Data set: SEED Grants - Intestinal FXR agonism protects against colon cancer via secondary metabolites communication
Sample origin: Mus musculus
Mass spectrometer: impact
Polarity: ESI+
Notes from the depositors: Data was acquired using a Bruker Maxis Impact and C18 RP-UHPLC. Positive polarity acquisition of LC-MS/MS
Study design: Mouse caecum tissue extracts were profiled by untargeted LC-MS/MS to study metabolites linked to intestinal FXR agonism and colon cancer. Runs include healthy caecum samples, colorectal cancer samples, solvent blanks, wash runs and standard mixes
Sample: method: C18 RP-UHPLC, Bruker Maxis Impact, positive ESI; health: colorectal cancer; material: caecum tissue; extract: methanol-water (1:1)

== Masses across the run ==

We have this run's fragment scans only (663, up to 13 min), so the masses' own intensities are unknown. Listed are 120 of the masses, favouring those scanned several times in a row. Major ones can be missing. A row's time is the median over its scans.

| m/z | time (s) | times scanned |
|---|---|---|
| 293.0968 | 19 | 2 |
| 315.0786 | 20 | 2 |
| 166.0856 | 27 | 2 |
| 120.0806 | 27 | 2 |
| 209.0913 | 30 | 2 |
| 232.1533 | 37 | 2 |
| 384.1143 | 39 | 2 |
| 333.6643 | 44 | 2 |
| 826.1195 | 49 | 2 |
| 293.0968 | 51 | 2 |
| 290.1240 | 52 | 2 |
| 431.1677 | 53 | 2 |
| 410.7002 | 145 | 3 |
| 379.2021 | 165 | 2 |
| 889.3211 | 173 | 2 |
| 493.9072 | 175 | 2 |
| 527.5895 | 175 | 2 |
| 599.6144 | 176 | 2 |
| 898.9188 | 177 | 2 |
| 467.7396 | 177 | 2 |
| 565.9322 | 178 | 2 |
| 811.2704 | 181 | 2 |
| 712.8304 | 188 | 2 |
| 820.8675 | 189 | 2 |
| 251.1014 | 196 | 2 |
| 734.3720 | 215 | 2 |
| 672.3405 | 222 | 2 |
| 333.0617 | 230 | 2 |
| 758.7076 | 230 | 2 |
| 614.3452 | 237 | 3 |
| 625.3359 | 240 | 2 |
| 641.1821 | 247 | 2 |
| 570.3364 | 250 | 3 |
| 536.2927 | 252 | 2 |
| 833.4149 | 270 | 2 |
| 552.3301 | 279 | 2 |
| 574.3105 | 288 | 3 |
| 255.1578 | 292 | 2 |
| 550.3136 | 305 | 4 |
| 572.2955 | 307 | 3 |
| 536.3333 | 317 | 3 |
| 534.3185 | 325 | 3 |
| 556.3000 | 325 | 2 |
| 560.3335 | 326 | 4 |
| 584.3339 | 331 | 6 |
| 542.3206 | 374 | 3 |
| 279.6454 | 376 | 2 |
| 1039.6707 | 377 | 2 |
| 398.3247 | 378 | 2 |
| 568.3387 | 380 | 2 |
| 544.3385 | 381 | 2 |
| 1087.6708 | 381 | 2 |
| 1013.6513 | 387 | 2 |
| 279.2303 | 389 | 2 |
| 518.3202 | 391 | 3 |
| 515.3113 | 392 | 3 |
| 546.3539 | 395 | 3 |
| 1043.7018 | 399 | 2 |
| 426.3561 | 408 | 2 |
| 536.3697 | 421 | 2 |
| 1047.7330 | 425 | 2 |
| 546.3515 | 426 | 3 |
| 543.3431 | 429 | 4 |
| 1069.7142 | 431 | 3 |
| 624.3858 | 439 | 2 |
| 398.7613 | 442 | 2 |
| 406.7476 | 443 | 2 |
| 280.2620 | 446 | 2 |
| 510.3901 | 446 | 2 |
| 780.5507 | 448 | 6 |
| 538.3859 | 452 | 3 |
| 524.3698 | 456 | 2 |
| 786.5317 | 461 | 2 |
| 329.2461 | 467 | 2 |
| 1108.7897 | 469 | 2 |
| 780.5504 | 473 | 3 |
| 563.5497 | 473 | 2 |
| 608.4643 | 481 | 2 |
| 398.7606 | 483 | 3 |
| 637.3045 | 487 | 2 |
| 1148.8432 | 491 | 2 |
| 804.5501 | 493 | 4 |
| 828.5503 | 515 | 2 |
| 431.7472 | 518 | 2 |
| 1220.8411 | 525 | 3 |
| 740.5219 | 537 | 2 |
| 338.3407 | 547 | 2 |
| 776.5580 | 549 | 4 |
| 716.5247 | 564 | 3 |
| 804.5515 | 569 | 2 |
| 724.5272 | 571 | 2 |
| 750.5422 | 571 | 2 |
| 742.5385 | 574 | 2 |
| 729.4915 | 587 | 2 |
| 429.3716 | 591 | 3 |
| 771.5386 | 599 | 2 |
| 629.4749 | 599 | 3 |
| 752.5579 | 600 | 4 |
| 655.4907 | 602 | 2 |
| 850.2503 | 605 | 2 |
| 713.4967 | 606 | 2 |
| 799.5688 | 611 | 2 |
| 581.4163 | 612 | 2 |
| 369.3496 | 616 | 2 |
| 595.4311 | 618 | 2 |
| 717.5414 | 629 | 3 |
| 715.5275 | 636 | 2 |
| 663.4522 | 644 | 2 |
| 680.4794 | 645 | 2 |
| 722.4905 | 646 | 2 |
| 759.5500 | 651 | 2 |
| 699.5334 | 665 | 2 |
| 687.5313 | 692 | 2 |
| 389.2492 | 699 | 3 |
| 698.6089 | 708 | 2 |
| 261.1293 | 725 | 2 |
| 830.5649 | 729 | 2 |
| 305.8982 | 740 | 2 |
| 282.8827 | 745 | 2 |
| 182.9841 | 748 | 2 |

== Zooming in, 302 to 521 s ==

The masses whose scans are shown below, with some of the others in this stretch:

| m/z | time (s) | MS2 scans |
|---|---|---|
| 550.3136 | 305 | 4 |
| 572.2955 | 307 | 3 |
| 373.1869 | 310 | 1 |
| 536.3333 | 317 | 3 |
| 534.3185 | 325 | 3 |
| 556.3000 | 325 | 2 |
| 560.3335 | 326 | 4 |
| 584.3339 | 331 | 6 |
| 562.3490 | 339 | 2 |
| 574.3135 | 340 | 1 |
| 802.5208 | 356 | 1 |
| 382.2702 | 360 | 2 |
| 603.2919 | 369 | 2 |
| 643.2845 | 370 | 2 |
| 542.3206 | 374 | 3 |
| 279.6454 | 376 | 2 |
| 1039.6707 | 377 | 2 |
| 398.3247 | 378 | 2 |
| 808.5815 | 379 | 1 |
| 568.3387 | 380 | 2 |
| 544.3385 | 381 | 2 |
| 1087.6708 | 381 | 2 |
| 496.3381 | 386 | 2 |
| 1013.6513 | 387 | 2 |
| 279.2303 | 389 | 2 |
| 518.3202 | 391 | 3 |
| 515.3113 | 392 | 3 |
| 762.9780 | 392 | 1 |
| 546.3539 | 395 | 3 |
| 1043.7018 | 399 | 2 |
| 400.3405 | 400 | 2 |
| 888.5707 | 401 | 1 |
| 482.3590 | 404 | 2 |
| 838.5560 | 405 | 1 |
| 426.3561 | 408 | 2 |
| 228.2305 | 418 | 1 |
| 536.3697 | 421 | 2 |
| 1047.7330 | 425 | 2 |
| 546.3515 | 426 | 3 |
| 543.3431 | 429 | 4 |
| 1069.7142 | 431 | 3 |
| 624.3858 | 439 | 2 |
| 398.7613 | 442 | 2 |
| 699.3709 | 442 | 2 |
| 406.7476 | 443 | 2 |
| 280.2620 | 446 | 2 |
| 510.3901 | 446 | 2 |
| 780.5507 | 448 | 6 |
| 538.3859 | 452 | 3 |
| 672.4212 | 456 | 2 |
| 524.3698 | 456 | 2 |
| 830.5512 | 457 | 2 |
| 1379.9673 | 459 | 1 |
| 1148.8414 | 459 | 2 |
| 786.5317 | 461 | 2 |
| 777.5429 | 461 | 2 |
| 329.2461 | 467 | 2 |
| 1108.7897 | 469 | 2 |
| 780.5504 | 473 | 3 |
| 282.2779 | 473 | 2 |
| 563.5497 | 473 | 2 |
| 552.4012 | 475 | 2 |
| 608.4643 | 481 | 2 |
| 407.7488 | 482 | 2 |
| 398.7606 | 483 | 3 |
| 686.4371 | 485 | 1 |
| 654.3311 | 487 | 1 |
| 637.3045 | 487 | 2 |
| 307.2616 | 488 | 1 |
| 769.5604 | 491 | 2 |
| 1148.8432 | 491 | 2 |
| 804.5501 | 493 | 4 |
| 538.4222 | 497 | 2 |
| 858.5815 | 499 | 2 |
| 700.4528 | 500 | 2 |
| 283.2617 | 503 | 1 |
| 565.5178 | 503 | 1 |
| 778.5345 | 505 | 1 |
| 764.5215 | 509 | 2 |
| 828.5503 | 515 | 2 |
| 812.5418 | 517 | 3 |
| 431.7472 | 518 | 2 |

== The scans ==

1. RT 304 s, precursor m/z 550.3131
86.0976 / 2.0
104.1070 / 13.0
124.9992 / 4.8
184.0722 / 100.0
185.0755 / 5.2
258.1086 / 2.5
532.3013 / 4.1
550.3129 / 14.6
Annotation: Likely formula C26H48NO9P ([M+H]+, ion C26H49NO9P+). Likely class: Glycerophospholipids.
Annotated peaks:
m/z 104.1070 C5H14NO+
m/z 124.9992 C2H6O4P+
m/z 532.3013 C26H47NO8P+ (H2O lost)
m/z 550.3129 precursor

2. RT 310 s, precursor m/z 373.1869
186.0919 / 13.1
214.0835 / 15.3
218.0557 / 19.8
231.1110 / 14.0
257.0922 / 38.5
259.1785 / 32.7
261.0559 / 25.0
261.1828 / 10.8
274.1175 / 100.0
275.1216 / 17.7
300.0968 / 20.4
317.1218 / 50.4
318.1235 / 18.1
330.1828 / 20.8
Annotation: Reads as calcium adduct ion (CaC15H31N3O5+).

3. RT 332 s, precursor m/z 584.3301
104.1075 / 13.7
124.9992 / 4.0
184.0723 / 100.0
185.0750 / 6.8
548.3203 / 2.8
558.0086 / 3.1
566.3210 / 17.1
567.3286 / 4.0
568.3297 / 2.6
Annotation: Likely formula C30H50NO8P ([M+H]+, ion C30H51NO8P+). Likely class: Glycerophospholipids.
Annotated peaks:
m/z 104.1075 C5H14NO+
m/z 124.9992 C2H6O4P+
m/z 566.3210 C30H49NO7P+ (H2O lost)

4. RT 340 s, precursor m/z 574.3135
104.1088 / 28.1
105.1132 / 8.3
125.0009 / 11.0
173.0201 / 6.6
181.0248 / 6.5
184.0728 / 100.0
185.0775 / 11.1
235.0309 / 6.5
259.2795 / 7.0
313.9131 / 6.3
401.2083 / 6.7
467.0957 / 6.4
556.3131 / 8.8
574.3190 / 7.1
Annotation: Best ion formula, uncertain: C28H49NO9P+.
Annotated peaks:
m/z 173.0201 C3H10O6P+
m/z 181.0248 C5H10O5P+
m/z 401.2083 C20H34O6P+
m/z 574.3190 precursor
Structure candidates for C28H50NO10P [M+H-H2O]+, most likely first:
2-(prostaglandin E2)-glycero-3-phosphocholine, CCCCCC(O)C=CC1C(O)CC(=O)C1CC=CCCCC(=O)OC(CO)COP(=O)([O-])OCC[N+](C)(C)C (15%)
2-(prostaglandin H2)-glycero-3-phosphocholine, CCCCCC(O)C=CC1C2CC(OO2)C1CC=CCCCC(=O)OC(CO)COP(=O)([O-])OCC[N+](C)(C)C (11%)
not listed (74%)

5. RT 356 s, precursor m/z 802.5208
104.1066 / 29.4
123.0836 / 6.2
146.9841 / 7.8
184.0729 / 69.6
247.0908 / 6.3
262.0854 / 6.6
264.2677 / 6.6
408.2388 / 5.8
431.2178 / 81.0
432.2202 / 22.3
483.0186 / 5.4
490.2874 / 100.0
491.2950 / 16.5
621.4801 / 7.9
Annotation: Best ion formula, uncertain: C42H77NO11P+. Likely class: Glycerophospholipids.
Annotated peaks:
m/z 104.1066 C5H14NO+
m/z 146.9841 C4H4O4P+
m/z 262.0854 C17H12NO2+
m/z 264.2677 C18H34N+
m/z 408.2388 C22H34NO6+
m/z 431.2178 C21H36O7P+
m/z 491.2950 C21H48O10P+

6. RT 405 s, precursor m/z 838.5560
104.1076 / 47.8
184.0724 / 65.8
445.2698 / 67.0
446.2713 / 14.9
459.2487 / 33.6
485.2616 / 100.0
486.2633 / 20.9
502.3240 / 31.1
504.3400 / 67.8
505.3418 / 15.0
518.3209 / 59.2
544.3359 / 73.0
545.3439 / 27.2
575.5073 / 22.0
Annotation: Best ion formula, uncertain: C46H81NO10P+. Likely class: Glycerophospholipids.
Annotated peaks:
m/z 104.1076 C5H14NO+
m/z 445.2698 C23H42O6P+
m/z 459.2487 C23H40O7P+
m/z 518.3209 C26H49NO7P+

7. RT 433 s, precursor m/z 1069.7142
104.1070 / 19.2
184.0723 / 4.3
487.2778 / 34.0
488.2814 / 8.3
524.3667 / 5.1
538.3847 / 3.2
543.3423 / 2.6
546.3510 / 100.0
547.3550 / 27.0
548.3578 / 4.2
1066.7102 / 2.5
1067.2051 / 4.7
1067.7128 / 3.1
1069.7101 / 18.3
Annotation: The ion is C52H108N2NaO14P2+. Much of the strong signal is not assigned to this ion.

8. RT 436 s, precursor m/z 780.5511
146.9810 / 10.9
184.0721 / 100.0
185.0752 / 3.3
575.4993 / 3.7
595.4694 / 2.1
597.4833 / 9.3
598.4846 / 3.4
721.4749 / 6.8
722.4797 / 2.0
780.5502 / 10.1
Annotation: Best ion formula, uncertain: C42H80NNaO8P+. Likely class: Glycerophospholipids.
Annotated peaks:
m/z 146.9810 C2H5NaO4P+
m/z 721.4749 C39H71NaO8P+ (C3H9N lost)
m/z 780.5502 precursor

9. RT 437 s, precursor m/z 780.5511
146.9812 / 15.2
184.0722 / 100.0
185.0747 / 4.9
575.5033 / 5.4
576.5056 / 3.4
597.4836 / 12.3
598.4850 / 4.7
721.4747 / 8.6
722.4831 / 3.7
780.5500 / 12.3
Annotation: Best ion formula, uncertain: C42H80NNaO8P+. Likely class: Glycerophospholipids.
Annotated peaks:
m/z 146.9812 C2H5NaO4P+
m/z 575.5033 C37H67O4+
m/z 721.4747 C39H71NaO8P+ (C3H9N lost)
m/z 780.5500 precursor

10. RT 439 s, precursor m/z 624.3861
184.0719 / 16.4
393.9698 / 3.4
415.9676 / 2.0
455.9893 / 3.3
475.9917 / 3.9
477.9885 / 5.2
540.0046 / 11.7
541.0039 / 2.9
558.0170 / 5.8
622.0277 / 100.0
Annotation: Best ion formula, uncertain: C30H59NO10P+. A better scan would help confirm this. Much of the strong signal is not assigned to this ion.

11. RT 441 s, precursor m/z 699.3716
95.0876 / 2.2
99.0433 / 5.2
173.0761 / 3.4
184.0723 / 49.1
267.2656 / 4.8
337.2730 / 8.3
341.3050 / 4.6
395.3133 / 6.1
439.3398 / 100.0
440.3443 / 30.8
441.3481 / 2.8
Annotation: Candidate ion formulas, none certain: C38H50F3N4O5+, score 0.32.

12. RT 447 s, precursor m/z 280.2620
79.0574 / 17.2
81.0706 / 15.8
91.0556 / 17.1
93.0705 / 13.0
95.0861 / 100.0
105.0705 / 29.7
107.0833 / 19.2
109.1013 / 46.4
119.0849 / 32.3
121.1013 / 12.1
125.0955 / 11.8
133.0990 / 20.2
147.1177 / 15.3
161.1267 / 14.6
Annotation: Tentatively the lipid FA 18:2 amide (C18H33NO, [M+H]+). A better scan would help confirm this.
Annotated peaks:
m/z 81.0706 C6H9+
m/z 93.0705 C7H9+
m/z 95.0861 C7H11+
m/z 105.0705 C8H9+
m/z 109.1013 C8H13+
m/z 119.0849 C9H11+
m/z 121.1013 C9H13+
m/z 125.0955 C8H13O+

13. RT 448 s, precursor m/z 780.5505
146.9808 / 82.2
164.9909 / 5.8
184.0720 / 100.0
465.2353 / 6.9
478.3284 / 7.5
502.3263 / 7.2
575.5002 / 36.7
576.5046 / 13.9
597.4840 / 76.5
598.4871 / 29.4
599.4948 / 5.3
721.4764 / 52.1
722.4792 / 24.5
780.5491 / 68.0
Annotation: Best ion formula, uncertain: C42H80NNaO8P+. Likely class: Glycerophospholipids.
Annotated peaks:
m/z 146.9808 C2H5NaO4P+
m/z 164.9909 C2H7NaO5P+
m/z 465.2353 C23H39NaO6P+
m/z 478.3284 C24H49NO6P+
m/z 721.4764 C39H71NaO8P+ (C3H9N lost)

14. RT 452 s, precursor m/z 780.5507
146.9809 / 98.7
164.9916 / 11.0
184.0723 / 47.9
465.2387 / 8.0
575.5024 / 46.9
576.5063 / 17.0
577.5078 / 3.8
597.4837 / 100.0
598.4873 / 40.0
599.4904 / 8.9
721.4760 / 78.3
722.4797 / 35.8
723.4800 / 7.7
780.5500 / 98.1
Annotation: Likely formula C42H80NO8P ([M+Na]+, ion C42H80NNaO8P+). Likely class: Glycerophospholipids.
Annotated peaks:
m/z 146.9809 C2H5NaO4P+
m/z 164.9916 C2H7NaO5P+
m/z 465.2387 C23H39NaO6P+
m/z 575.5024 C37H67O4+
m/z 721.4760 C39H71NaO8P+ (C3H9N lost)
m/z 780.5500 precursor

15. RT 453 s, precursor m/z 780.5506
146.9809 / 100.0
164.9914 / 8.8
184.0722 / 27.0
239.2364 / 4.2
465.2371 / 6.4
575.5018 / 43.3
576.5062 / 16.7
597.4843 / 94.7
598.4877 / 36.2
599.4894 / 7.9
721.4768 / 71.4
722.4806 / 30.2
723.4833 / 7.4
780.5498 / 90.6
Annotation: Likely formula C42H80NO8P ([M+Na]+, ion C42H80NNaO8P+). Likely class: Glycerophospholipids.
Annotated peaks:
m/z 146.9809 C2H5NaO4P+
m/z 164.9914 C2H7NaO5P+
m/z 239.2364 C16H31O+
m/z 465.2371 C23H39NaO6P+
m/z 721.4768 C39H71NaO8P+ (C3H9N lost)
m/z 780.5498 precursor

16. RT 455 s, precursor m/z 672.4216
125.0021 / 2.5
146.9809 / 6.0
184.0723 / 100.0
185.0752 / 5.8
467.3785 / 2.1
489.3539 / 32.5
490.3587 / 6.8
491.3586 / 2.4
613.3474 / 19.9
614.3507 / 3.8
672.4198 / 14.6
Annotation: Best ion formula, uncertain: C33H64NNaO9P+.
Annotated peaks:
m/z 146.9809 C2H5NaO4P+
m/z 613.3474 C30H55NaO9P+ (C3H9N lost)
m/z 672.4198 precursor

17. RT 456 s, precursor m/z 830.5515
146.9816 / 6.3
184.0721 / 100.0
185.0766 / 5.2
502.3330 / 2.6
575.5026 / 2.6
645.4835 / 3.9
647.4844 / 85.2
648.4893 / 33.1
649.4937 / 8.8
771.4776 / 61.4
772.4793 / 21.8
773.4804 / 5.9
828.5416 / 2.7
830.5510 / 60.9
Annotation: Best ion formula, uncertain: C42H82NNaO11P+.
Annotated peaks:
m/z 146.9816 C2H5NaO4P+
m/z 771.4776 C39H73NaO11P+ (C3H9N lost)
m/z 830.5510 precursor

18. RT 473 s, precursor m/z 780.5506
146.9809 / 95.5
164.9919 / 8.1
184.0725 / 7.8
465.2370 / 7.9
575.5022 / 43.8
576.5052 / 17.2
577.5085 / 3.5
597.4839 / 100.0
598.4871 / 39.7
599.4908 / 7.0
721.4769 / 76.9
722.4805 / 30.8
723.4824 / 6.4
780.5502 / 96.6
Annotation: Likely formula C42H80NO8P ([M+Na]+, ion C42H80NNaO8P+). Likely class: Glycerophospholipids.
Annotated peaks:
m/z 146.9809 C2H5NaO4P+
m/z 164.9919 C2H7NaO5P+
m/z 465.2370 C23H39NaO6P+
m/z 721.4769 C39H71NaO8P+ (C3H9N lost)
m/z 780.5502 precursor

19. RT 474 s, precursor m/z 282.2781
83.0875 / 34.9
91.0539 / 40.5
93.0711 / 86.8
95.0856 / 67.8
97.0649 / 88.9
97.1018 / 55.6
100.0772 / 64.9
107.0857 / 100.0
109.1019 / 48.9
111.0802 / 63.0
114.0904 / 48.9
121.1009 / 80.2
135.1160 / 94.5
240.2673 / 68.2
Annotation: Likely formula C18H35NO ([M+H]+, ion C18H36NO+). Likely class: Fatty Acyls.
Annotated peaks:
m/z 91.0539 C7H7+
m/z 95.0856 C7H11+
m/z 97.0649 C6H9O+
m/z 97.1018 C7H13+
m/z 107.0857 C8H11+
m/z 111.0802 C7H11O+
m/z 114.0904 C6H12NO+
m/z 121.1009 C9H13+
m/z 135.1160 C10H15+
m/z 240.2673 C16H34N+ (C2H2O lost)

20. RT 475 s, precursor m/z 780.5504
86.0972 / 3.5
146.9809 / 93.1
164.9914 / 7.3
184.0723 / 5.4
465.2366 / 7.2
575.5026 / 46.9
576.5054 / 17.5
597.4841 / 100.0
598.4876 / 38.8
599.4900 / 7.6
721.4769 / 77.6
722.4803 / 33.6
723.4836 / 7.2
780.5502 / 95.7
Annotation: Likely formula C42H80NO8P ([M+Na]+, ion C42H80NNaO8P+). Likely class: Glycerophospholipids.
Annotated peaks:
m/z 146.9809 C2H5NaO4P+
m/z 164.9914 C2H7NaO5P+
m/z 465.2366 C23H39NaO6P+
m/z 575.5026 C37H67O4+
m/z 721.4769 C39H71NaO8P+ (C3H9N lost)
m/z 780.5502 precursor

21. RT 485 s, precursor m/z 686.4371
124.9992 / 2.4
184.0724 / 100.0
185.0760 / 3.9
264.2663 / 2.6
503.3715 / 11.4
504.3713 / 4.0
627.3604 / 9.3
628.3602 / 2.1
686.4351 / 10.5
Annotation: Likely the lipid PS O-30:4 (C36H64NO9P, [M+H]+).
Annotated peaks:
m/z 503.3715 C31H51O5+
m/z 686.4351 precursor

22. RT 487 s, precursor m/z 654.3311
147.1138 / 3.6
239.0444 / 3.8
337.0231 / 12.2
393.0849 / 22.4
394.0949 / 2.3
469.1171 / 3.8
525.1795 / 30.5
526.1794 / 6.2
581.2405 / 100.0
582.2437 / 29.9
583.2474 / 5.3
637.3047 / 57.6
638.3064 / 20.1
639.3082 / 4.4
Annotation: Best ion formula, uncertain: C33H54NO8P2+. The call may need more than this one scan.
Annotated peaks:
m/z 337.0231 C11H15O8P2+
m/z 393.0849 C15H23O8P2+
m/z 525.1795 C25H35O8P2+
m/z 581.2405 C29H43O8P2+ (C4H11N lost)
m/z 637.3047 C33H51O8P2+ (NH3 lost)
Structure candidates for C33H50O8P2 [M+NH4]+, most likely first:
CC(C)(C)c1ccc(OP2(=O)OCC3(CO2)COP(=O)(Oc2ccc(C(C)(C)C)cc2C(C)(C)C)OC3)c(C(C)(C)C)c1 (30%)
not listed (70%)

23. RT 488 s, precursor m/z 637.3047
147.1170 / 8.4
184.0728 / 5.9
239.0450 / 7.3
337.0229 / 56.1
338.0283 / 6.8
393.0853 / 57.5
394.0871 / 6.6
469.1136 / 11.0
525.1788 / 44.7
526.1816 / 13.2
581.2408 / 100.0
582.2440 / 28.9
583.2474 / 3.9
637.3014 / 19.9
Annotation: Best ion formula, uncertain: C33H51O8P2+.
Annotated peaks:
m/z 147.1170 C11H15+
m/z 239.0450 C11H12O4P+
m/z 337.0229 C11H15O8P2+
m/z 393.0853 C15H23O8P2+
m/z 525.1788 C25H35O8P2+
m/z 581.2408 C29H43O8P2+ (C4H8 lost)
m/z 637.3014 precursor
Structure candidates for C33H50O8P2 [M+H]+, most likely first:
CC(C)(C)c1ccc(OP2(=O)OCC3(CO2)COP(=O)(Oc2ccc(C(C)(C)C)cc2C(C)(C)C)OC3)c(C(C)(C)C)c1 (47%)
not listed (53%)

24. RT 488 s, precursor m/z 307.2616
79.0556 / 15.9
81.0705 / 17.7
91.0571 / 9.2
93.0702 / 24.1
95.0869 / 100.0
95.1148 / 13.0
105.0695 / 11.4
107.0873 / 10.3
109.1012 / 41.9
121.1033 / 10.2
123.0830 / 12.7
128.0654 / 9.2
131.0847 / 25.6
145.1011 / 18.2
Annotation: The ion is C20H35O2+.

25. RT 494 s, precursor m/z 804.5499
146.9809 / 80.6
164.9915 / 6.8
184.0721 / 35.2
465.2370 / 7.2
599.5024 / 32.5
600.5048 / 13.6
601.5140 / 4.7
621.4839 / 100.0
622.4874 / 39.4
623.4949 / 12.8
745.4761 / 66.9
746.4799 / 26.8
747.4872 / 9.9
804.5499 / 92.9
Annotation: Likely formula C44H80NO8P ([M+Na]+, ion C44H80NNaO8P+). Likely class: Glycerophospholipids.
Annotated peaks:
m/z 146.9809 C2H5NaO4P+
m/z 164.9915 C2H7NaO5P+
m/z 599.5024 C39H67O4+
m/z 601.5140 C37H70NaO4+
m/z 745.4761 C41H71NaO8P+ (C3H9N lost)
m/z 804.5499 precursor

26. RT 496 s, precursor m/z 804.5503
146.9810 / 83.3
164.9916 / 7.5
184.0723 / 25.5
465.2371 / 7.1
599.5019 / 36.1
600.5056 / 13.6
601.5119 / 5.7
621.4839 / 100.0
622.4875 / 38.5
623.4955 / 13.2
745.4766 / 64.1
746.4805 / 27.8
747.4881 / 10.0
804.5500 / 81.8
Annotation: Likely formula C44H80NO8P ([M+Na]+, ion C44H80NNaO8P+). Likely class: Glycerophospholipids.
Annotated peaks:
m/z 146.9810 C2H5NaO4P+
m/z 164.9916 C2H7NaO5P+
m/z 745.4766 C41H71NaO8P+ (C3H9N lost)
m/z 747.4881 C41H73NaO8P+ (C3H7N lost)
m/z 804.5500 precursor

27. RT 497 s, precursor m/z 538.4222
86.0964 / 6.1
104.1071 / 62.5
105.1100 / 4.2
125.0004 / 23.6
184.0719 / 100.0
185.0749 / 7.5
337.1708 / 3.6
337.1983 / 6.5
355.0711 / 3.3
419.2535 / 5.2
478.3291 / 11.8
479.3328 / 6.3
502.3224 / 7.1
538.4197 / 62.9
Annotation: Likely formula C28H60NO6P ([M+H]+, ion C28H61NO6P+). A better scan would help confirm this.
Annotated peaks:
m/z 86.0964 C5H12N+
m/z 104.1071 C5H14NO+
m/z 125.0004 C2H6O4P+
m/z 538.4197 precursor

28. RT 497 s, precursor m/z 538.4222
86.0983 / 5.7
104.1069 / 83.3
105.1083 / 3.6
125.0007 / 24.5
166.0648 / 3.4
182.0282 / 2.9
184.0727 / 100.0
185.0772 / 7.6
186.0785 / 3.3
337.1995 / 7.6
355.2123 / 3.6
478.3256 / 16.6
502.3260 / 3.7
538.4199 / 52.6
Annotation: Tentatively the lipid LPC O-20:0 (C28H60NO6P, [M+H]+).
Annotated peaks:
m/z 104.1069 C5H14NO+
m/z 538.4199 precursor

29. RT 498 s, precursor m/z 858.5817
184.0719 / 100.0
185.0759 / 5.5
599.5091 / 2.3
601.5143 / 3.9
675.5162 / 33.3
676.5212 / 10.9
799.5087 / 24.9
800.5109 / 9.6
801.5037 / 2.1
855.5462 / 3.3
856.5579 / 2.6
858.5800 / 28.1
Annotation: Best ion formula, uncertain: C48H84NNaO8P+. The selected precursor is its M+2 isotope peak.

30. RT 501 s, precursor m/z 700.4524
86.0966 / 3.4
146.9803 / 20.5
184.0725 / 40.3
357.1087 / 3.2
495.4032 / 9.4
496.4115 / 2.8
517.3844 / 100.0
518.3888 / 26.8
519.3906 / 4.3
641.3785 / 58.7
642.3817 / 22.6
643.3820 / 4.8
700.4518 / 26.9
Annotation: Likely formula C35H68NO9P ([M+Na]+, ion C35H68NNaO9P+). Likely class: Glycerophospholipids.
Annotated peaks:
m/z 146.9803 C3HNO6+•
m/z 495.4032 C30H55O5+
m/z 517.3844 C30H54NaO5+
m/z 641.3785 C32H59NaO9P+ (C3H9N lost)
m/z 700.4518 precursor

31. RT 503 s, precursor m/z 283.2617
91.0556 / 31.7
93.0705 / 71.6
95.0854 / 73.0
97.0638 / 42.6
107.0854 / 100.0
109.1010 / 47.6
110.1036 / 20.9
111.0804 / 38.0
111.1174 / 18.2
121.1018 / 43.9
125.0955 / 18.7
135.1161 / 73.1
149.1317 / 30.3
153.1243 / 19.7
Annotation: Likely formula C18H34O2 ([M+H]+, ion C18H35O2+).
Annotated peaks:
m/z 93.0705 C7H9+
m/z 95.0854 C7H11+
m/z 97.0638 C6H9O+
m/z 107.0854 C8H11+
m/z 109.1010 C8H13+
m/z 111.0804 C7H11O+
m/z 111.1174 C8H15+
m/z 121.1018 C9H13+
m/z 125.0955 C8H13O+
m/z 135.1161 C10H15+
m/z 149.1317 C11H17+

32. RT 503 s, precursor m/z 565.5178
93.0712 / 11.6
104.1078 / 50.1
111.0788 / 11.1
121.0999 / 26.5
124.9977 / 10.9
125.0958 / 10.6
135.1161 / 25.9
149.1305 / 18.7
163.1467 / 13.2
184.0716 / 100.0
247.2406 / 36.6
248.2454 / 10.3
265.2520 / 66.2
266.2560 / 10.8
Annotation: Fragments with one fitting formula: 135.1161 C10H15+, 125.0958 C8H13O+.

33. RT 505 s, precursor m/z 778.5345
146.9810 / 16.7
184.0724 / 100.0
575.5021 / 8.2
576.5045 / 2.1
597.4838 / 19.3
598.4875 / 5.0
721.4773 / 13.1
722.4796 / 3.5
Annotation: Likely formula C44H76NO8P ([M+H]+, ion C44H77NO8P+). Likely class: Glycerophospholipids.
Annotated peaks:
m/z 575.5021 C37H67O4+
m/z 721.4773 C41H70O8P+ (C3H7N lost)

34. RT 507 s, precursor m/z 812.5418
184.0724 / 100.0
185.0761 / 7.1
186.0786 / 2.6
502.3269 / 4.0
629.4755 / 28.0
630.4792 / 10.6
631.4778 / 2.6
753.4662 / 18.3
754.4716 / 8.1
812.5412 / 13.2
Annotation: Best ion formula, uncertain: C42H80NNaO10P+. Likely class: Glycerophospholipids.
Annotated peaks:
m/z 753.4662 C39H71NaO10P+ (C3H9N lost)
m/z 812.5412 precursor

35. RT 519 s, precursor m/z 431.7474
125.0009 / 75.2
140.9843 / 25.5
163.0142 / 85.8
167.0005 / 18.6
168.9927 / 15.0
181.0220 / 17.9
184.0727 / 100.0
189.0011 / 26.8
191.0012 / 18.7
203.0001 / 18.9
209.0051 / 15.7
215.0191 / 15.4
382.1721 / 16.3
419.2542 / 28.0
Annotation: Unknown.

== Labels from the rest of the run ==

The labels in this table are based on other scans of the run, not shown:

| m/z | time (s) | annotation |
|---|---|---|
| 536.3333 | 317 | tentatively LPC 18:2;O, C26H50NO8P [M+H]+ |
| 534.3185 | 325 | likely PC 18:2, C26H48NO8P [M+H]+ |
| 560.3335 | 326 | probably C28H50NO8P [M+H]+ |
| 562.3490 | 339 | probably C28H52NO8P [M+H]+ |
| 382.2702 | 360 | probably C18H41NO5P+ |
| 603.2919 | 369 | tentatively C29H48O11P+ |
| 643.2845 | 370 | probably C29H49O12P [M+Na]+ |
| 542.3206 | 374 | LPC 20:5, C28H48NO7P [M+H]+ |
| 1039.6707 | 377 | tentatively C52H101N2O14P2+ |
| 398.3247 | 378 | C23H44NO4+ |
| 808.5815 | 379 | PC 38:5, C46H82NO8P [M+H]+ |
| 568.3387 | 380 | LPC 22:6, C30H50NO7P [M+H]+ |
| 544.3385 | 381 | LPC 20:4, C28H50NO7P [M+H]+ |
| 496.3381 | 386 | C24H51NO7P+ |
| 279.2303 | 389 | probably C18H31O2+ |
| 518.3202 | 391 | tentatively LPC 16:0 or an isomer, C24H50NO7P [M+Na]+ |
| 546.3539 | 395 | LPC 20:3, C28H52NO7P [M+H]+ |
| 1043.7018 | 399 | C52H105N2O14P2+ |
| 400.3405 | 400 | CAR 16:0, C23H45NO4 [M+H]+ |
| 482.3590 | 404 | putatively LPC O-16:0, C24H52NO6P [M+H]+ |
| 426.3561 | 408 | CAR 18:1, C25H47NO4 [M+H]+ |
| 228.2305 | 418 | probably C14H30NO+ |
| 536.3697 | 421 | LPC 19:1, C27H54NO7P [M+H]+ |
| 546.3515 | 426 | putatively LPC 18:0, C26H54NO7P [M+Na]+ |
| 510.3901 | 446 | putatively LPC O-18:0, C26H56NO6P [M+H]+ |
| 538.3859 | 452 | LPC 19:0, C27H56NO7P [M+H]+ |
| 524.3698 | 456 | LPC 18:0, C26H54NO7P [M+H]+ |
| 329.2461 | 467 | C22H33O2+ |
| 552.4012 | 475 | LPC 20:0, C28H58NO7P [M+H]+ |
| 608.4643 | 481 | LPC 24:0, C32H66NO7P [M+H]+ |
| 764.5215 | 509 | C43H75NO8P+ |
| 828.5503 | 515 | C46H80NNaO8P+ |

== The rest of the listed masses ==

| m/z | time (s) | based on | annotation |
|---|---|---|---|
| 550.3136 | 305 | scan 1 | probably C26H48NO9P [M+H]+ |
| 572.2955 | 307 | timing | probably [M+Na]+ of the molecule that gives 550.3136 (C26H48NO9P) |
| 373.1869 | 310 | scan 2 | probably a calcium adduct ion |
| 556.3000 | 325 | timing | probably [M+Na]+ of the molecule that gives 534.3185 (likely PC 18:2) |
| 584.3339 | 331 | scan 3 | probably C30H50NO8P [M+H]+ |
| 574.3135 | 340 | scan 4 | tentatively C28H49NO9P+ |
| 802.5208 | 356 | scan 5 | tentatively C42H77NO11P+ |
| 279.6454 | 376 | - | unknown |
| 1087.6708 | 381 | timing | probably [2M+H]+ of the molecule that gives 544.3385 (LPC 20:4) |
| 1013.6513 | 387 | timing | probably [2M+Na]+ of the molecule that gives 518.3202 (tentatively LPC 16:0 or an isomer) |
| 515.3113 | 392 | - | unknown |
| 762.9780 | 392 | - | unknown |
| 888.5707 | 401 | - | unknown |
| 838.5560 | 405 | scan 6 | tentatively C46H81NO10P+ |
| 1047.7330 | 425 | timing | probably [2M+H]+ of the molecule that gives 546.3515 (putatively LPC 18:0) |
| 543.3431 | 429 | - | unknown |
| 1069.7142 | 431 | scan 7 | probably C52H108N2NaO14P2+ (the spectrum may be mixed) |
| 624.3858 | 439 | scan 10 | tentatively C30H59NO10P+ (the spectrum may be mixed) |
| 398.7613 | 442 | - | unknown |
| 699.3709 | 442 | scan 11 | unknown |
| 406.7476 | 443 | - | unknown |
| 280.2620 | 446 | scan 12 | tentatively FA 18:2 amide, C18H33NO [M+H]+ |
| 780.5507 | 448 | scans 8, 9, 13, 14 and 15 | probably C42H80NO8P [M+Na]+ |
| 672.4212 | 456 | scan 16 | tentatively C33H64NNaO9P+ |
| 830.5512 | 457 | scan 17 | tentatively C42H82NNaO11P+ |
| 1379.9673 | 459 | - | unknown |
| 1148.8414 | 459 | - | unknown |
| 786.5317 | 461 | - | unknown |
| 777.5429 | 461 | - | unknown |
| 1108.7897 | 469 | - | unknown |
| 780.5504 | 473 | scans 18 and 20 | probably C42H80NO8P [M+Na]+ |
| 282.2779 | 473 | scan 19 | probably C18H35NO [M+H]+ |
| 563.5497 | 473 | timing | probably [2M+H]+ of the molecule that gives 282.2779 (C18H35NO) |
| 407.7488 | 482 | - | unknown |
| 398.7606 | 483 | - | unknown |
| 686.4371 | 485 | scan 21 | likely PS O-30:4, C36H64NO9P [M+H]+ |
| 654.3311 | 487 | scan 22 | tentatively C33H54NO8P2+ |
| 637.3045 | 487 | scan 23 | tentatively C33H51O8P2+ |
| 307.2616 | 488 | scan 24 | probably C20H35O2+ |
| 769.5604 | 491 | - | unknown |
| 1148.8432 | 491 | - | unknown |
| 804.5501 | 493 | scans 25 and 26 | probably C44H80NO8P [M+Na]+ |
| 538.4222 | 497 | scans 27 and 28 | tentatively LPC O-20:0, C28H60NO6P [M+H]+ |
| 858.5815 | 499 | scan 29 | perhaps an isotope peak of C48H84NNaO8P+ |
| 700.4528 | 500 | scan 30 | probably C35H68NO9P [M+Na]+ |
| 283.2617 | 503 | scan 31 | probably C18H34O2 [M+H]+ |
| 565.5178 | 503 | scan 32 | unknown |
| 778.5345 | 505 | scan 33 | probably C44H76NO8P [M+H]+ |
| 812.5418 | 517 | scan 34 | tentatively C42H80NNaO10P+ |
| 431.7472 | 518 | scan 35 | unknown |

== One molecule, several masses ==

- At 305 s, 2 masses probably come from one molecule, C26H48NO9P: 550.3136 [M+H]+ and 572.2955 [M+Na]+.
- At 325 s, 2 masses probably come from one molecule, likely PC 18:2 (C26H48NO8P): 534.3185 [M+H]+ and 556.3000 [M+Na]+.
- At 381 s, 2 masses probably come from one molecule, LPC 20:4 (C28H50NO7P): 544.3385 [M+H]+ and 1087.6708 [2M+H]+.
- At 391 s, 2 masses probably come from one molecule, tentatively LPC 16:0 or an isomer (C24H50NO7P): 518.3202 [M+Na]+ and 1013.6513 [2M+Na]+.
- At 426 s, 2 masses probably come from one molecule, putatively LPC 18:0 (C26H54NO7P): 546.3515 [M+Na]+ and 1047.7330 [2M+H]+.
- At 473 s, 2 masses probably come from one molecule, C18H35NO: 282.2779 [M+H]+ and 563.5497 [2M+H]+.